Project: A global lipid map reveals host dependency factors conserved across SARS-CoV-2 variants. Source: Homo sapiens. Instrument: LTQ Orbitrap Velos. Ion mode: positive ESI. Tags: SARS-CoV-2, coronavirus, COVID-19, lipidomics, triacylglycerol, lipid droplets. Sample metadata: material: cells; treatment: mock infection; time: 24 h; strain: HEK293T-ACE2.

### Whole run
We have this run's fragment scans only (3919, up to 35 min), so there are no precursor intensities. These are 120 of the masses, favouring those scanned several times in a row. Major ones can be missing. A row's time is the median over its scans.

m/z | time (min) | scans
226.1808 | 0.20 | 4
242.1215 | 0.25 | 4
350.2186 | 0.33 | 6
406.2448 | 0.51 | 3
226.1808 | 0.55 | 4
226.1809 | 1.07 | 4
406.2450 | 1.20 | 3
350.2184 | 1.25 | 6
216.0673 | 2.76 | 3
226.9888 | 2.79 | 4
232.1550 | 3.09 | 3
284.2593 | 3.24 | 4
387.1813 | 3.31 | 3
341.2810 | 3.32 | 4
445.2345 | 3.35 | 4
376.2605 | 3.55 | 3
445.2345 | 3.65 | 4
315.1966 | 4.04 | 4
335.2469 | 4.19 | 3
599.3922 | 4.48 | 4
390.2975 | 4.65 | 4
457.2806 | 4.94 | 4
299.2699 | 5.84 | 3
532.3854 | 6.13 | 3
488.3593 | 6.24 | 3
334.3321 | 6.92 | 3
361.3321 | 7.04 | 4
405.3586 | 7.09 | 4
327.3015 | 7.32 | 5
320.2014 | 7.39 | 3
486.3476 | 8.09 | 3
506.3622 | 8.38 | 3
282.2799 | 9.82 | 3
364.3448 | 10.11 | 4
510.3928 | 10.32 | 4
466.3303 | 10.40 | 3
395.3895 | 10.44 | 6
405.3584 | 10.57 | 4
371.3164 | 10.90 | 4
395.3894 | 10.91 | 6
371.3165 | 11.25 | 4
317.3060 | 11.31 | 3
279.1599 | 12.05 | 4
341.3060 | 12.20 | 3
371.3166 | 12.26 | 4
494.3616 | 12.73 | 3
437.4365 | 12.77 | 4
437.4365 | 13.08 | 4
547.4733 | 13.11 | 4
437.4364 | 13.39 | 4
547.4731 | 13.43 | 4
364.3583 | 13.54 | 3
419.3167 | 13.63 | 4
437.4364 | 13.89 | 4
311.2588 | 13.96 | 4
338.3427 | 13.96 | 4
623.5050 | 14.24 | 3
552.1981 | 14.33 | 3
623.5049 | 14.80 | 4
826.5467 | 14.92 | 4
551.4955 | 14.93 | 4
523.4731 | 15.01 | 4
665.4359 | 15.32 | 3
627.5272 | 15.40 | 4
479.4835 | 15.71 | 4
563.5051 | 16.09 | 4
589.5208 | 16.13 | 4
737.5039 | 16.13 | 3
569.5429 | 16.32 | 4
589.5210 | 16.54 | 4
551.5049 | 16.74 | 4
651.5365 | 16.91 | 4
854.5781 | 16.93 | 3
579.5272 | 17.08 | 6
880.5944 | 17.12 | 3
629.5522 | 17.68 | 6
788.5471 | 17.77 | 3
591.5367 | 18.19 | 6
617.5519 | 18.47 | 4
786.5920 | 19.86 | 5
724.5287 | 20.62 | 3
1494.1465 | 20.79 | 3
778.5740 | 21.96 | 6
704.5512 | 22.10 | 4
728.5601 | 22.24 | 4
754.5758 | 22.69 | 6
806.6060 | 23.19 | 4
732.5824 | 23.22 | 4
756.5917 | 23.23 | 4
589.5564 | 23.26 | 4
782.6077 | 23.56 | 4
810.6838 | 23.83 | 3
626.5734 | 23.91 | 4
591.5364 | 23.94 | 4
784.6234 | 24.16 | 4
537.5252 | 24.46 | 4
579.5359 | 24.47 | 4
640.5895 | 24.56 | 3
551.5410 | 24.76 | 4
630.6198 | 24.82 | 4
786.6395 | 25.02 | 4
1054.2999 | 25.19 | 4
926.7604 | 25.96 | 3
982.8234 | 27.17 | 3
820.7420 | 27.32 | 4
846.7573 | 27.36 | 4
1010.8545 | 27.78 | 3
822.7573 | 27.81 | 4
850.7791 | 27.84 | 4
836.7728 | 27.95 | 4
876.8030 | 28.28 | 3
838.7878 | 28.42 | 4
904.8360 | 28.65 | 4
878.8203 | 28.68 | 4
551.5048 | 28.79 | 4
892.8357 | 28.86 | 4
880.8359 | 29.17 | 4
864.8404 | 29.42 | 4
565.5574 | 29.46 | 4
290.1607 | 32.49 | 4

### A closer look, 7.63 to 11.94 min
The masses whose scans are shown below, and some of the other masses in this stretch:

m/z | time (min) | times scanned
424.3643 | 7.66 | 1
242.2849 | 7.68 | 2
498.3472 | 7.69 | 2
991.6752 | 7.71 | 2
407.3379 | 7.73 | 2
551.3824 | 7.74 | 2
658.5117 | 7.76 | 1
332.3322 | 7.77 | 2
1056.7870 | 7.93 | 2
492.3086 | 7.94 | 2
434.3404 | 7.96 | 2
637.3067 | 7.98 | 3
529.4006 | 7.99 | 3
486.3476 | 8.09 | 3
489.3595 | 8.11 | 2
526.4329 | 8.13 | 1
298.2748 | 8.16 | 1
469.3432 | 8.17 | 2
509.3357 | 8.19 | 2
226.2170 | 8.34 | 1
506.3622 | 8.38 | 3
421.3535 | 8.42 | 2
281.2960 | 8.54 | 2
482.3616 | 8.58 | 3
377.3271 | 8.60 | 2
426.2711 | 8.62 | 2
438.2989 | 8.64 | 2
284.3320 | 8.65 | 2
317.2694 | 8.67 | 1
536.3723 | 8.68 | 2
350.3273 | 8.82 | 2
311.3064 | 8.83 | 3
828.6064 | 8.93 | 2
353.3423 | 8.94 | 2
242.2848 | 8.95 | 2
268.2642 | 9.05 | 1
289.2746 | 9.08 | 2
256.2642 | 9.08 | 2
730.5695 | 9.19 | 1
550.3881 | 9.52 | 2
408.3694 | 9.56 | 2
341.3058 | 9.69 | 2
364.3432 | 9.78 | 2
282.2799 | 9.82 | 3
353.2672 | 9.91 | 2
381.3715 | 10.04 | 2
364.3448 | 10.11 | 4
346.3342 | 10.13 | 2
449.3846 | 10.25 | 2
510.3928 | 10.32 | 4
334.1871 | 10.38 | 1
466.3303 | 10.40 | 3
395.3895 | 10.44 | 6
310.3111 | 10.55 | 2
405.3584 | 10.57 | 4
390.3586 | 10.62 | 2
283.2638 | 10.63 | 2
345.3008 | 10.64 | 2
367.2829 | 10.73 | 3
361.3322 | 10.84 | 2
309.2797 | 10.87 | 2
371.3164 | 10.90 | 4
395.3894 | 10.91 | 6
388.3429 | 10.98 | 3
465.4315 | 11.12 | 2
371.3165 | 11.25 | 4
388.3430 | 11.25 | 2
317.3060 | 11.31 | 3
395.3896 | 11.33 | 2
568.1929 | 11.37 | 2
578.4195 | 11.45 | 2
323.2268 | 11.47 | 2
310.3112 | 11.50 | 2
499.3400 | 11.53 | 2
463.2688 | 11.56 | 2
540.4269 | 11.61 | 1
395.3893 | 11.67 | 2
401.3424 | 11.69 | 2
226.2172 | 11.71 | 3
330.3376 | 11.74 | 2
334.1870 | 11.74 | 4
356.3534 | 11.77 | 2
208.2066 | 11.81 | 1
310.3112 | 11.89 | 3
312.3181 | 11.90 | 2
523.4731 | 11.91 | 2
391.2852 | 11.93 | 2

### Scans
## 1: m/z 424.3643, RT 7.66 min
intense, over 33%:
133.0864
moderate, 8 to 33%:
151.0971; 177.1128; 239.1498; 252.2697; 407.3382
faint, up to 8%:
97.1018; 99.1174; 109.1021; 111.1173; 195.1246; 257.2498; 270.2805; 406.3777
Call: [M+NH4]+ of C22H46O6; probably Laureth-5, CCCCCCCCCCCCOCCOCCOCCOCCOCCO or a near isomer. Confidence 0.77. Likely class: Organooxygen compounds.
Peak assignments: m/z 97.1018 C7H13+; m/z 99.1174 C7H15+; m/z 111.1173 C8H15+; m/z 151.0971 C6H15O4+; m/z 239.1498 C10H23O6+; m/z 407.3382 C22H47O6+ (loss of NH3)

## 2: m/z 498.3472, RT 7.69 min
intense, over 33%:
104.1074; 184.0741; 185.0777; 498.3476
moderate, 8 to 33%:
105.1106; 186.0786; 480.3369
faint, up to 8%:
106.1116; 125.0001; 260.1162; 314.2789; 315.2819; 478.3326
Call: The ion is C24H51NO7P+. Confidence 0.93. Likely class: Glycerophospholipids. What was isolated is the M+2 isotope of that ion.

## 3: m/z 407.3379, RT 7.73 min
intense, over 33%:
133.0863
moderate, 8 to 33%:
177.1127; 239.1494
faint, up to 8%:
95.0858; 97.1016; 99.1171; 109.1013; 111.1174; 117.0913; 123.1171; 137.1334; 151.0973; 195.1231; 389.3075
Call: Comes out with scan 1, and the two masses fit one molecule, C22H46O6, as [M+NH4]+ there and [M+H]+ here. That would make the ion C22H47O6+.
Peak assignments: m/z 97.1016 C7H13+; m/z 109.1013 C8H13+; m/z 111.1174 C8H15+; m/z 123.1171 C9H15+; m/z 151.0973 C6H15O4+; m/z 195.1231 C8H19O5+; m/z 239.1494 C10H23O6+

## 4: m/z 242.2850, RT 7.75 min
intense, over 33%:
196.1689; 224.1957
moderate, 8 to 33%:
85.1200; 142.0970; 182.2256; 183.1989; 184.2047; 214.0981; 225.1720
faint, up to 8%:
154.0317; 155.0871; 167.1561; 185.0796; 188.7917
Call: Best ion formula, uncertain: C16H36N+. Much of the strong signal is not assigned to this ion.

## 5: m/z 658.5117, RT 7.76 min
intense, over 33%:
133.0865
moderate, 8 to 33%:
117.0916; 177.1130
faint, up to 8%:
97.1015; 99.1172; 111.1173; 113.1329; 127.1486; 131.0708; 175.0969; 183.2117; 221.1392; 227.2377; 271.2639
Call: Ion C33H72NO11+, likely [M+NH4]+ of C33H68O11; structure open. Confidence 0.97. Likely class: Organooxygen compounds.
Structure candidates for C33H68O11 [M+NH4]+, most likely first: CC(C)CCCCCCCCCCOCCOCCOCCOCCOCCOCCOCCOCCOCCOCCO 0.24; C13-Alcohol-10-ethoxylate, CCCCCCCCCCCCCOCCOCCOCCOCCOCCOCCOCCOCCOCCOCCO 0.20; not listed 0.56
Peak assignments: m/z 97.1015 C7H13+; m/z 111.1173 C8H15+; m/z 117.0916 C6H13O2+; m/z 131.0708 C6H11O3+; m/z 133.0865 C6H13O3+; m/z 177.1130 C8H17O4+

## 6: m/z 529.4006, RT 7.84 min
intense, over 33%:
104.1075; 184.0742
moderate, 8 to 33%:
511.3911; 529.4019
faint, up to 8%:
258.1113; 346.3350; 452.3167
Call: Candidate ion formulas, none certain: C32H53N2O4+, score 0.77; C25H58N2O7P+, score 0.21. The first would be C32H52N2O4 as [M+H]+. If C32H53N2O4+: peaks explained: 511.3911 C32H51N2O3+, 104.1075 C5H14NO+. Losses from the precursor: H2O to 511.3911.

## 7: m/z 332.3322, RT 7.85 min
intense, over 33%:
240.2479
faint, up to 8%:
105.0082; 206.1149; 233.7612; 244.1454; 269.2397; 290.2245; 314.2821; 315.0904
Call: Best ion formula, uncertain: C23H42N+. Much of the strong signal is not assigned to this ion.

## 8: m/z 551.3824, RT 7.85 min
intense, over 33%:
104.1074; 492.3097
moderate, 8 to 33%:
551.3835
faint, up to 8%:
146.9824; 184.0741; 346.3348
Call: Best ion formula, uncertain: C32H52N2NaO4+. Another ion of the same compound would help confirm this. Confidence 0.73.
Peak assignments: m/z 104.1074 C5H14NO+; m/z 492.3097 C29H43NNaO4+ (loss of C3H9N); m/z 551.3835 precursor

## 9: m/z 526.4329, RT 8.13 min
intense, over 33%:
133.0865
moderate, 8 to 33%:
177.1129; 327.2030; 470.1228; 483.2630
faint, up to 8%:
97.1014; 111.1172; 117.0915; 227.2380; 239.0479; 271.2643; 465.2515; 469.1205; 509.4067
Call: Ion C27H60NO8+, likely [M+NH4]+ of C27H56O8; structure open. Confidence 0.94.
Structure candidates for C27H56O8 [M+NH4]+, most likely first: CCCCCCCCCCCCCOCCOCCOCCOCCOCCOCCOCCO 0.23; CC(C)CCCCCCCCCCOCCOCCOCCOCCOCCOCCOCCO 0.15; not listed 0.62
Peak assignments: m/z 97.1014 C7H13+; m/z 117.0915 C6H13O2+; m/z 271.2643 C17H35O2+; m/z 327.2030 C14H31O8+

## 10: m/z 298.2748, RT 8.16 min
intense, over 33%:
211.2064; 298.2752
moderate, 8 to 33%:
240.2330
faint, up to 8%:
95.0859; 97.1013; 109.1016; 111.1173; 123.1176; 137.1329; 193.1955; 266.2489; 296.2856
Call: The ion is C18H36NO2+. Confidence 0.99.
Peak assignments: m/z 95.0859 C7H11+; m/z 97.1013 C7H13+; m/z 109.1016 C8H13+; m/z 111.1173 C8H15+; m/z 123.1176 C9H15+; m/z 137.1329 C10H17+; m/z 193.1955 C14H25+; m/z 211.2064 C14H27O+ (loss of C4H9NO); m/z 240.2330 C15H30NO+ (loss of C3H6O); m/z 266.2489 C17H32NO+ (loss of CH4O); m/z 298.2752 precursor

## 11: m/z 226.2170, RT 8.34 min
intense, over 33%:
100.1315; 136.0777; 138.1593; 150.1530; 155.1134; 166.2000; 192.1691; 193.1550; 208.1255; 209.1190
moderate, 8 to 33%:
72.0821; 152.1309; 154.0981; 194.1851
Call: Best ion formula, uncertain: C14H28NO+. Another ion of the same compound would help confirm this. Much of the strong signal is not assigned to this ion.

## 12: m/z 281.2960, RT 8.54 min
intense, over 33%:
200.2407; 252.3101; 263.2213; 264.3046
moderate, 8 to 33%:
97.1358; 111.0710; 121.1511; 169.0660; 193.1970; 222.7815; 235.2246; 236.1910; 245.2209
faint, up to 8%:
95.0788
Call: Best ion formula, uncertain: C18H37N2+. Another ion of the same compound would help confirm this. Much of the strong signal is not assigned to this ion.

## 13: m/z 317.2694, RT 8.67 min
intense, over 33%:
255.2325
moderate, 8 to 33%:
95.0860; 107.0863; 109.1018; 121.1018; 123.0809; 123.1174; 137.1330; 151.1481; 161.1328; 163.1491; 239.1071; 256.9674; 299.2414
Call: The ion is C18H37O4+. Confidence 0.96.
Structure candidates for C18H36O4 [M+H]+, most likely first: 2-(2-hydroxyethoxy)ethyl tetradecanoate, CCCCCCCCCCCCCC(=O)OCCOCCO 0.18; 9,10-Dihydroxystearic acid, CCCCCCCCC(O)C(O)CCCCCCCC(=O)O 0.07; not listed 0.75
Peak assignments: m/z 95.0860 C7H11+; m/z 107.0863 C8H11+; m/z 109.1018 C8H13+; m/z 121.1018 C9H13+; m/z 123.0809 C8H11O+; m/z 123.1174 C9H15+; m/z 137.1330 C10H17+; m/z 151.1481 C11H19+; m/z 161.1328 C12H17+; m/z 163.1491 C12H19+; m/z 255.2325 C16H31O2+ (loss of C2H6O2)

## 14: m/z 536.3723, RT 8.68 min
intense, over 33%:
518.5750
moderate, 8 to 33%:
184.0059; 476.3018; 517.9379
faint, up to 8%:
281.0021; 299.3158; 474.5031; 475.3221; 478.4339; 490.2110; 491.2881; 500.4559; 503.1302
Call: The ion is C27H55NO7P+. This scan alone may not settle the call. Much of the strong signal is not assigned to this ion.

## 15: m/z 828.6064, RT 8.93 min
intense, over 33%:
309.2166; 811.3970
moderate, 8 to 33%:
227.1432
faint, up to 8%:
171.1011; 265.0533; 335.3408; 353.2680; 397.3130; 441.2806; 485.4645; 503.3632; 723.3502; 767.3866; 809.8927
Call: The ion is C42H86NO14+. This scan alone may not settle the call. Confidence 0.91.
Peak assignments: m/z 227.1432 C16H19O+; m/z 441.2806 C31H37O2+

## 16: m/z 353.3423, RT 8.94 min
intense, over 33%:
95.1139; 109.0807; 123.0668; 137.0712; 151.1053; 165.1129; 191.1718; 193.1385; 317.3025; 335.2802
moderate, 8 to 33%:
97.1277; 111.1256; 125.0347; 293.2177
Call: The ion is C23H45O2+. This scan alone may not settle the call. Much of the strong signal is not assigned to this ion.

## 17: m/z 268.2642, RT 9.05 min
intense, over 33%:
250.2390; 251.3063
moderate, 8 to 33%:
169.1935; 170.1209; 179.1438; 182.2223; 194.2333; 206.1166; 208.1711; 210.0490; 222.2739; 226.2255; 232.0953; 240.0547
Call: Best ion formula, uncertain: C17H34NO+. Another ion of the same compound would help confirm this. Much of the strong signal is not assigned to this ion.

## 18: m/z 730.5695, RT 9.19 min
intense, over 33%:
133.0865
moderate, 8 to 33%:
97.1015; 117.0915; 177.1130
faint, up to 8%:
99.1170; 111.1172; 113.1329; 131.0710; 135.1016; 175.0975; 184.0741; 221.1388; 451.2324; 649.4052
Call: Ion C37H80NO12+, likely [M+NH4]+ of C37H76O12; structure open. Confidence 0.92. Likely class: Organooxygen compounds.
Structure candidates for C37H76O12 [M+NH4]+, most likely first: CCCCCCCCCCCCCCCOCCOCCOCCOCCOCCOCCOCCOCCOCCOCCOCCO 0.51; not listed 0.49
Peak assignments: m/z 97.1015 C7H13+; m/z 111.1172 C8H15+; m/z 117.0915 C6H13O2+; m/z 131.0710 C6H11O3+; m/z 133.0865 C6H13O3+; m/z 177.1130 C8H17O4+

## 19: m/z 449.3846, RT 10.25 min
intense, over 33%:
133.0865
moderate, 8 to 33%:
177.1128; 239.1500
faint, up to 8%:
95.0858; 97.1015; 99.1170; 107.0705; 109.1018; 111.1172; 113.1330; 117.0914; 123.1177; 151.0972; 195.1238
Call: Ion C25H53O6+, likely [M+H]+ of C25H52O6; structure open. Confidence 0.97. Likely class: Organooxygen compounds.
Structure candidates for C25H52O6 [M+H]+, most likely first: CCCCCCCCCCCCCCCOCCOCCOCCOCCOCCO 0.47; CC(C)CCCC(C)CCCC(C)CCOCCOCCOCCOCCOCCO 0.08; not listed 0.45
Peak assignments: m/z 97.1015 C7H13+; m/z 111.1172 C8H15+; m/z 151.0972 C6H15O4+; m/z 195.1238 C8H19O5+; m/z 239.1500 C10H23O6+

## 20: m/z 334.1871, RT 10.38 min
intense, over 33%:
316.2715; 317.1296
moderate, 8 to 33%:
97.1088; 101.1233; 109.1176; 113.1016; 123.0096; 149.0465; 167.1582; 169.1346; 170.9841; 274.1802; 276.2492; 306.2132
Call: By mass alone: 169.1346 C9H17N2O+.

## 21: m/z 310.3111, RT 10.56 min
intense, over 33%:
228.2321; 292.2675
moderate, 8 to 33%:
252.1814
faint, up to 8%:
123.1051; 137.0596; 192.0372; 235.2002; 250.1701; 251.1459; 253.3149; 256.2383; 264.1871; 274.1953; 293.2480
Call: Ion C20H40NO+, likely [M+H]+ of C20H39NO; structure open. Confidence 0.79.
Structure candidates for C20H39NO [M+H]+, most likely first: N-cyclohexyltetradecanamide, CCCCCCCCCCCCCC(=O)NC1CCCCC1 0.20; not listed 0.80
Peak assignments: m/z 228.2321 C14H30NO+ (loss of C6H10)

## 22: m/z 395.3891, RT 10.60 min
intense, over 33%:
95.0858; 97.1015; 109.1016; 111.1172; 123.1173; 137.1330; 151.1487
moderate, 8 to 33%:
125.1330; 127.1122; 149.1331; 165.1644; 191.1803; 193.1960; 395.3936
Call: Ion C26H51O2+, likely [M+H]+ of C26H50O2; structure open. Confidence 0.80.
Peak assignments: m/z 95.0858 C7H11+; m/z 97.1015 C7H13+; m/z 109.1016 C8H13+; m/z 111.1172 C8H15+; m/z 123.1173 C9H15+; m/z 125.1330 C9H17+; m/z 127.1122 C8H15O+; m/z 137.1330 C10H17+; m/z 149.1331 C11H17+; m/z 151.1487 C11H19+; m/z 165.1644 C12H21+; m/z 191.1803 C14H23+; m/z 193.1960 C14H25+; m/z 395.3936 precursor

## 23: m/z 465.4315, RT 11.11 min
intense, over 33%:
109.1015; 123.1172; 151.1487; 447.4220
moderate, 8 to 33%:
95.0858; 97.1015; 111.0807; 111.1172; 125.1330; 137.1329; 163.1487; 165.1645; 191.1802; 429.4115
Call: The ion is C30H57O3+. Confidence 0.97.
Peak assignments: m/z 95.0858 C7H11+; m/z 97.1015 C7H13+; m/z 109.1015 C8H13+; m/z 111.0807 C7H11O+; m/z 111.1172 C8H15+; m/z 123.1172 C9H15+; m/z 125.1330 C9H17+; m/z 137.1329 C10H17+; m/z 151.1487 C11H19+; m/z 163.1487 C12H19+; m/z 165.1645 C12H21+; m/z 191.1802 C14H23+; m/z 429.4115 C30H53O+ (loss of 2 H2O); m/z 447.4220 C30H55O2+ (loss of H2O)

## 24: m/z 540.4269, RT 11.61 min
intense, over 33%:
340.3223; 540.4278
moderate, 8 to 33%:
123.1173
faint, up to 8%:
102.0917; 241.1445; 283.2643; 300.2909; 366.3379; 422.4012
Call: The ion is C31H58NO6+. Confidence 0.99. Likely class: Fatty Acyls.
Peak assignments: m/z 123.1173 C9H15+; m/z 283.2643 C18H35O2+; m/z 300.2909 C18H38NO2+; m/z 340.3223 C21H42NO2+; m/z 366.3379 C23H44NO2+; m/z 540.4278 precursor

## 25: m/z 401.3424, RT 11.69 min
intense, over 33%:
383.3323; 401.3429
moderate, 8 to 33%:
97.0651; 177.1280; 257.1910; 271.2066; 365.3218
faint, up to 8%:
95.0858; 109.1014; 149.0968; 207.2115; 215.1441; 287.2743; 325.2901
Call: Formula C27H44O2, ion [M+H]+. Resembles 7-alpha-hydroxy-4-cholesten-3-one (CC(C)CCCC(C)C1CCC2C3C(O)CC4=CC(=O)CCC4(C)C3CCC12C) but not peak for peak; possibly an isomer. Could also be 7alpha-Hydroxy-4-cholesten-3-one (CC(C)CCCC(C)C1CCC2C3C(O)C=C4CC(=O)CCC4(C)C3CCC12C).
Peak assignments: m/z 95.0858 C7H11+; m/z 97.0651 C6H9O+; m/z 109.1014 C8H13+; m/z 149.0968 C10H13O+; m/z 177.1280 C12H17O+; m/z 207.2115 C15H27+; m/z 257.1910 C18H25O+; m/z 271.2066 C19H27O+; m/z 287.2743 C21H35+; m/z 325.2901 C24H37+ (loss of C3H8O2); m/z 365.3218 C27H41+ (loss of 2 H2O); m/z 383.3323 C27H43O+ (loss of H2O); m/z 401.3429 precursor

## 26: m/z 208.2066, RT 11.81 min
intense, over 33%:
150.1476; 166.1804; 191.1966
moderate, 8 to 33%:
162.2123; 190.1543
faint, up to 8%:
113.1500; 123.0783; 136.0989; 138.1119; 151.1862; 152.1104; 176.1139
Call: Best ion formula, uncertain: C14H26N+. Much of the strong signal is not assigned to this ion.

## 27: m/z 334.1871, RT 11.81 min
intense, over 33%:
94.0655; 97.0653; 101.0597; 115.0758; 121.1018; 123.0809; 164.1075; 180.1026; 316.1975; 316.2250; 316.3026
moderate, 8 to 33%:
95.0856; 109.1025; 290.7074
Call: By mass alone: 123.0809 C8H11O+, 121.1018 C9H13+, 115.0758 C6H11O2+, 97.0653 C6H9O+, 95.0856 C7H11+, 94.0655 C6H8N+.

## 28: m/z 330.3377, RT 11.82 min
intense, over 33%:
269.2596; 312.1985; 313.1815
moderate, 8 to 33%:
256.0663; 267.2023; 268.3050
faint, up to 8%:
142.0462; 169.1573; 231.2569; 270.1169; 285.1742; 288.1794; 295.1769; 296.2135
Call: Best ion formula, uncertain: C20H44NO2+. Much of the strong signal is not assigned to this ion.

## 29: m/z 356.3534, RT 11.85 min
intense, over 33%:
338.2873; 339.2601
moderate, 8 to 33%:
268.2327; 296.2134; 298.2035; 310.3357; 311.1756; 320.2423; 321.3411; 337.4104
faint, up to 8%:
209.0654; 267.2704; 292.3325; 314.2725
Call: Best ion formula, uncertain: C22H46NO2+. Much of the strong signal is not assigned to this ion.

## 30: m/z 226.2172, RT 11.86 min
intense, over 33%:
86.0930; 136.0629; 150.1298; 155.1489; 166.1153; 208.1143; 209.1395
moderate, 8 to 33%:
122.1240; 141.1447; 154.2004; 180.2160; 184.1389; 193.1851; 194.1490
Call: Best ion formula, uncertain: C14H28NO+. Another ion of the same compound would help confirm this. Much of the strong signal is not assigned to this ion.

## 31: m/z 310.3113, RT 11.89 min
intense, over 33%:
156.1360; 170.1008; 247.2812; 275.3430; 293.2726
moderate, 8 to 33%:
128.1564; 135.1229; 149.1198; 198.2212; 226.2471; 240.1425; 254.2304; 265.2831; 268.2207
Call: Best ion formula, uncertain: C20H40NO+. Much of the strong signal is not assigned to this ion.

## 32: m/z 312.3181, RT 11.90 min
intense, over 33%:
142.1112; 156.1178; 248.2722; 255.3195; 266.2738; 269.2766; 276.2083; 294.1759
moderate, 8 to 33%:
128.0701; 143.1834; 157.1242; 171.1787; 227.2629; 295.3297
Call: Best ion formula, uncertain: C20H40NO+. What was isolated is the M+2 isotope of that ion.

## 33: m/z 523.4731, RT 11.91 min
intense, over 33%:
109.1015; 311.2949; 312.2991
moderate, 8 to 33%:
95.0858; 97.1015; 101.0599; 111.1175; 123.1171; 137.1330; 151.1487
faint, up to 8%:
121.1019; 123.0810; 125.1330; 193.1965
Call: By mass alone: 151.1487 C11H19+, 137.1330 C10H17+, 125.1330 C9H17+, 123.1171 C9H15+, 123.0810 C8H11O+, 121.1019 C9H13+, 111.1175 C8H15+, 109.1015 C8H13+, 97.1015 C7H13+, 95.0858 C7H11+.

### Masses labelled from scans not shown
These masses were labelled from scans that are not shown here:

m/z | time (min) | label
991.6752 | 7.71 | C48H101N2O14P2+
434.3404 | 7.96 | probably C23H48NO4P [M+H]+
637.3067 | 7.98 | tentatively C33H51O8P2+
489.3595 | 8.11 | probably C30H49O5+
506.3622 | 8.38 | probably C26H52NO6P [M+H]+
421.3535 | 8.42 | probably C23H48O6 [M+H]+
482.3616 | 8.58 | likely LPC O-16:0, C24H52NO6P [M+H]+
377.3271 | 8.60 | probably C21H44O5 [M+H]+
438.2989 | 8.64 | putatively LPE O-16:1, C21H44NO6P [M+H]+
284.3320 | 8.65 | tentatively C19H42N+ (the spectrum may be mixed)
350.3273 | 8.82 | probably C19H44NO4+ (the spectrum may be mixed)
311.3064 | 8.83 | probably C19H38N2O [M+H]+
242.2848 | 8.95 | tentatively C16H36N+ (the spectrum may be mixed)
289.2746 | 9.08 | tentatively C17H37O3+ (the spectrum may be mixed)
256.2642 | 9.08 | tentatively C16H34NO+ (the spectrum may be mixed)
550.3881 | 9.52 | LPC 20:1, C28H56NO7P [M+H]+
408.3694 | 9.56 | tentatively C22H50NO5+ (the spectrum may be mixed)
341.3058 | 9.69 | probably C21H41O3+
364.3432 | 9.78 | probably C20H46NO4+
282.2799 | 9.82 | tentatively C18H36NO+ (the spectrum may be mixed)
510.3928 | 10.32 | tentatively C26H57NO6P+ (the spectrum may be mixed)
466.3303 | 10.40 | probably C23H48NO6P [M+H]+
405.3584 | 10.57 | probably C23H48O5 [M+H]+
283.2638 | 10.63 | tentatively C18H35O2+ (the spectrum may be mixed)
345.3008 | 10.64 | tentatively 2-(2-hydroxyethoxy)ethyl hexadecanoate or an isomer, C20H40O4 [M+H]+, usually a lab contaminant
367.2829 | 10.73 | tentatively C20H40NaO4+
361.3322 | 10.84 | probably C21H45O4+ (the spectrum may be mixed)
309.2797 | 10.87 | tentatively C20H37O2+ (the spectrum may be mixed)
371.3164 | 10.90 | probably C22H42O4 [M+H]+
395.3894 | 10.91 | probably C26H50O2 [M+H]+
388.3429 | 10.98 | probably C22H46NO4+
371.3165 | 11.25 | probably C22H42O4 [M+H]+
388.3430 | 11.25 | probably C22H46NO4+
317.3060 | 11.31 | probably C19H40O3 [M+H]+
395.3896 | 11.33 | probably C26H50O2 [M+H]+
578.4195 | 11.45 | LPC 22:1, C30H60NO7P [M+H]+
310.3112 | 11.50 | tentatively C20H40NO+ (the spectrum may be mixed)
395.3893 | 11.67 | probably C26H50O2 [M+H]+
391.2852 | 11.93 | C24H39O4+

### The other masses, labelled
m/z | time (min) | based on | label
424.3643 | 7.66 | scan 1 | likely Laureth-5 or an isomer, C22H46O6 [M+NH4]+, usually a lab contaminant
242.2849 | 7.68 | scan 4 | tentatively C16H36N+ (the spectrum may be mixed)
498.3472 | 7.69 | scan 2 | perhaps an isotope peak of C24H51NO7P+
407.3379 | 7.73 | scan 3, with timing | probably [M+H]+ of the molecule that gives 424.3643 (likely Laureth-5 or an isomer), usually a lab contaminant
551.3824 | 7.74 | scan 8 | tentatively C32H52N2NaO4+
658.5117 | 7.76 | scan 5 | probably C33H68O11 [M+NH4]+
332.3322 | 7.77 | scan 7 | tentatively C23H42N+ (the spectrum may be mixed)
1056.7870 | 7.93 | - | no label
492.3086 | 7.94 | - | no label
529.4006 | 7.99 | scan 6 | no label
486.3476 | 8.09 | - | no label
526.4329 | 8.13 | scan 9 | probably C27H56O8 [M+NH4]+
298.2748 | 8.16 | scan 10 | C18H36NO2+
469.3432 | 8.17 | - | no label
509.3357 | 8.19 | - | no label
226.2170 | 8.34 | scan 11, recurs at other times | tentatively C14H28NO+ (the spectrum may be mixed) (perhaps background, or a peak's tail)
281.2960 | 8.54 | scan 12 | tentatively C18H37N2+ (the spectrum may be mixed)
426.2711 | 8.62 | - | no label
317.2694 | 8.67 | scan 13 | C18H37O4+
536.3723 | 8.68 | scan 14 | probably C27H55NO7P+ (the spectrum may be mixed)
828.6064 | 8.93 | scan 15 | probably C42H86NO14+
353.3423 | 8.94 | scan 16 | probably C23H45O2+ (the spectrum may be mixed)
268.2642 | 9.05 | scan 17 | tentatively C17H34NO+ (the spectrum may be mixed)
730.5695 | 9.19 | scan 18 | probably C37H76O12 [M+NH4]+
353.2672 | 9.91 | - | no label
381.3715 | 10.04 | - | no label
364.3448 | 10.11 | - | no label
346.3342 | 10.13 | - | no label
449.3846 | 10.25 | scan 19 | probably C25H52O6 [M+H]+
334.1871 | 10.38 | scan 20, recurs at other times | no label (perhaps background, or a peak's tail)
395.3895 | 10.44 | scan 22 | probably C26H50O2 [M+H]+
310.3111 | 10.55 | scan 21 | probably C20H39NO [M+H]+
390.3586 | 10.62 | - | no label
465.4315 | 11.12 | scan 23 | C30H57O3+
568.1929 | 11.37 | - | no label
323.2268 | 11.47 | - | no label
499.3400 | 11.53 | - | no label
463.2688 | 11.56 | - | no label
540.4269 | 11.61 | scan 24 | C31H58NO6+
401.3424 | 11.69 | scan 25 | tentatively 7-alpha-hydroxy-4-cholesten-3-one or an isomer, C27H44O2 [M+H]+
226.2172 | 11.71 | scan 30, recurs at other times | tentatively C14H28NO+ (the spectrum may be mixed) (perhaps background, or a peak's tail)
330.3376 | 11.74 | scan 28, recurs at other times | tentatively C20H44NO2+ (the spectrum may be mixed) (perhaps background, or a peak's tail)
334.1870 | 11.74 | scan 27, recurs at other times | no label (perhaps background, or a peak's tail)
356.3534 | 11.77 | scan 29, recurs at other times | tentatively C22H46NO2+ (the spectrum may be mixed) (perhaps background, or a peak's tail)
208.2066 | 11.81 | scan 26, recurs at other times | tentatively C14H26N+ (the spectrum may be mixed) (perhaps background, or a peak's tail)
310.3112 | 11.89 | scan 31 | tentatively C20H40NO+ (the spectrum may be mixed)
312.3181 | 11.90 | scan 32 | perhaps an isotope peak of C20H40NO+
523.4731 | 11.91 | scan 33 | no label

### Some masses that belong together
- At 7.66 min, 2 masses probably come from one molecule, likely Laureth-5 or an isomer (C22H46O6), usually a lab contaminant: 424.3643 [M+NH4]+ and 407.3379 [M+H]+.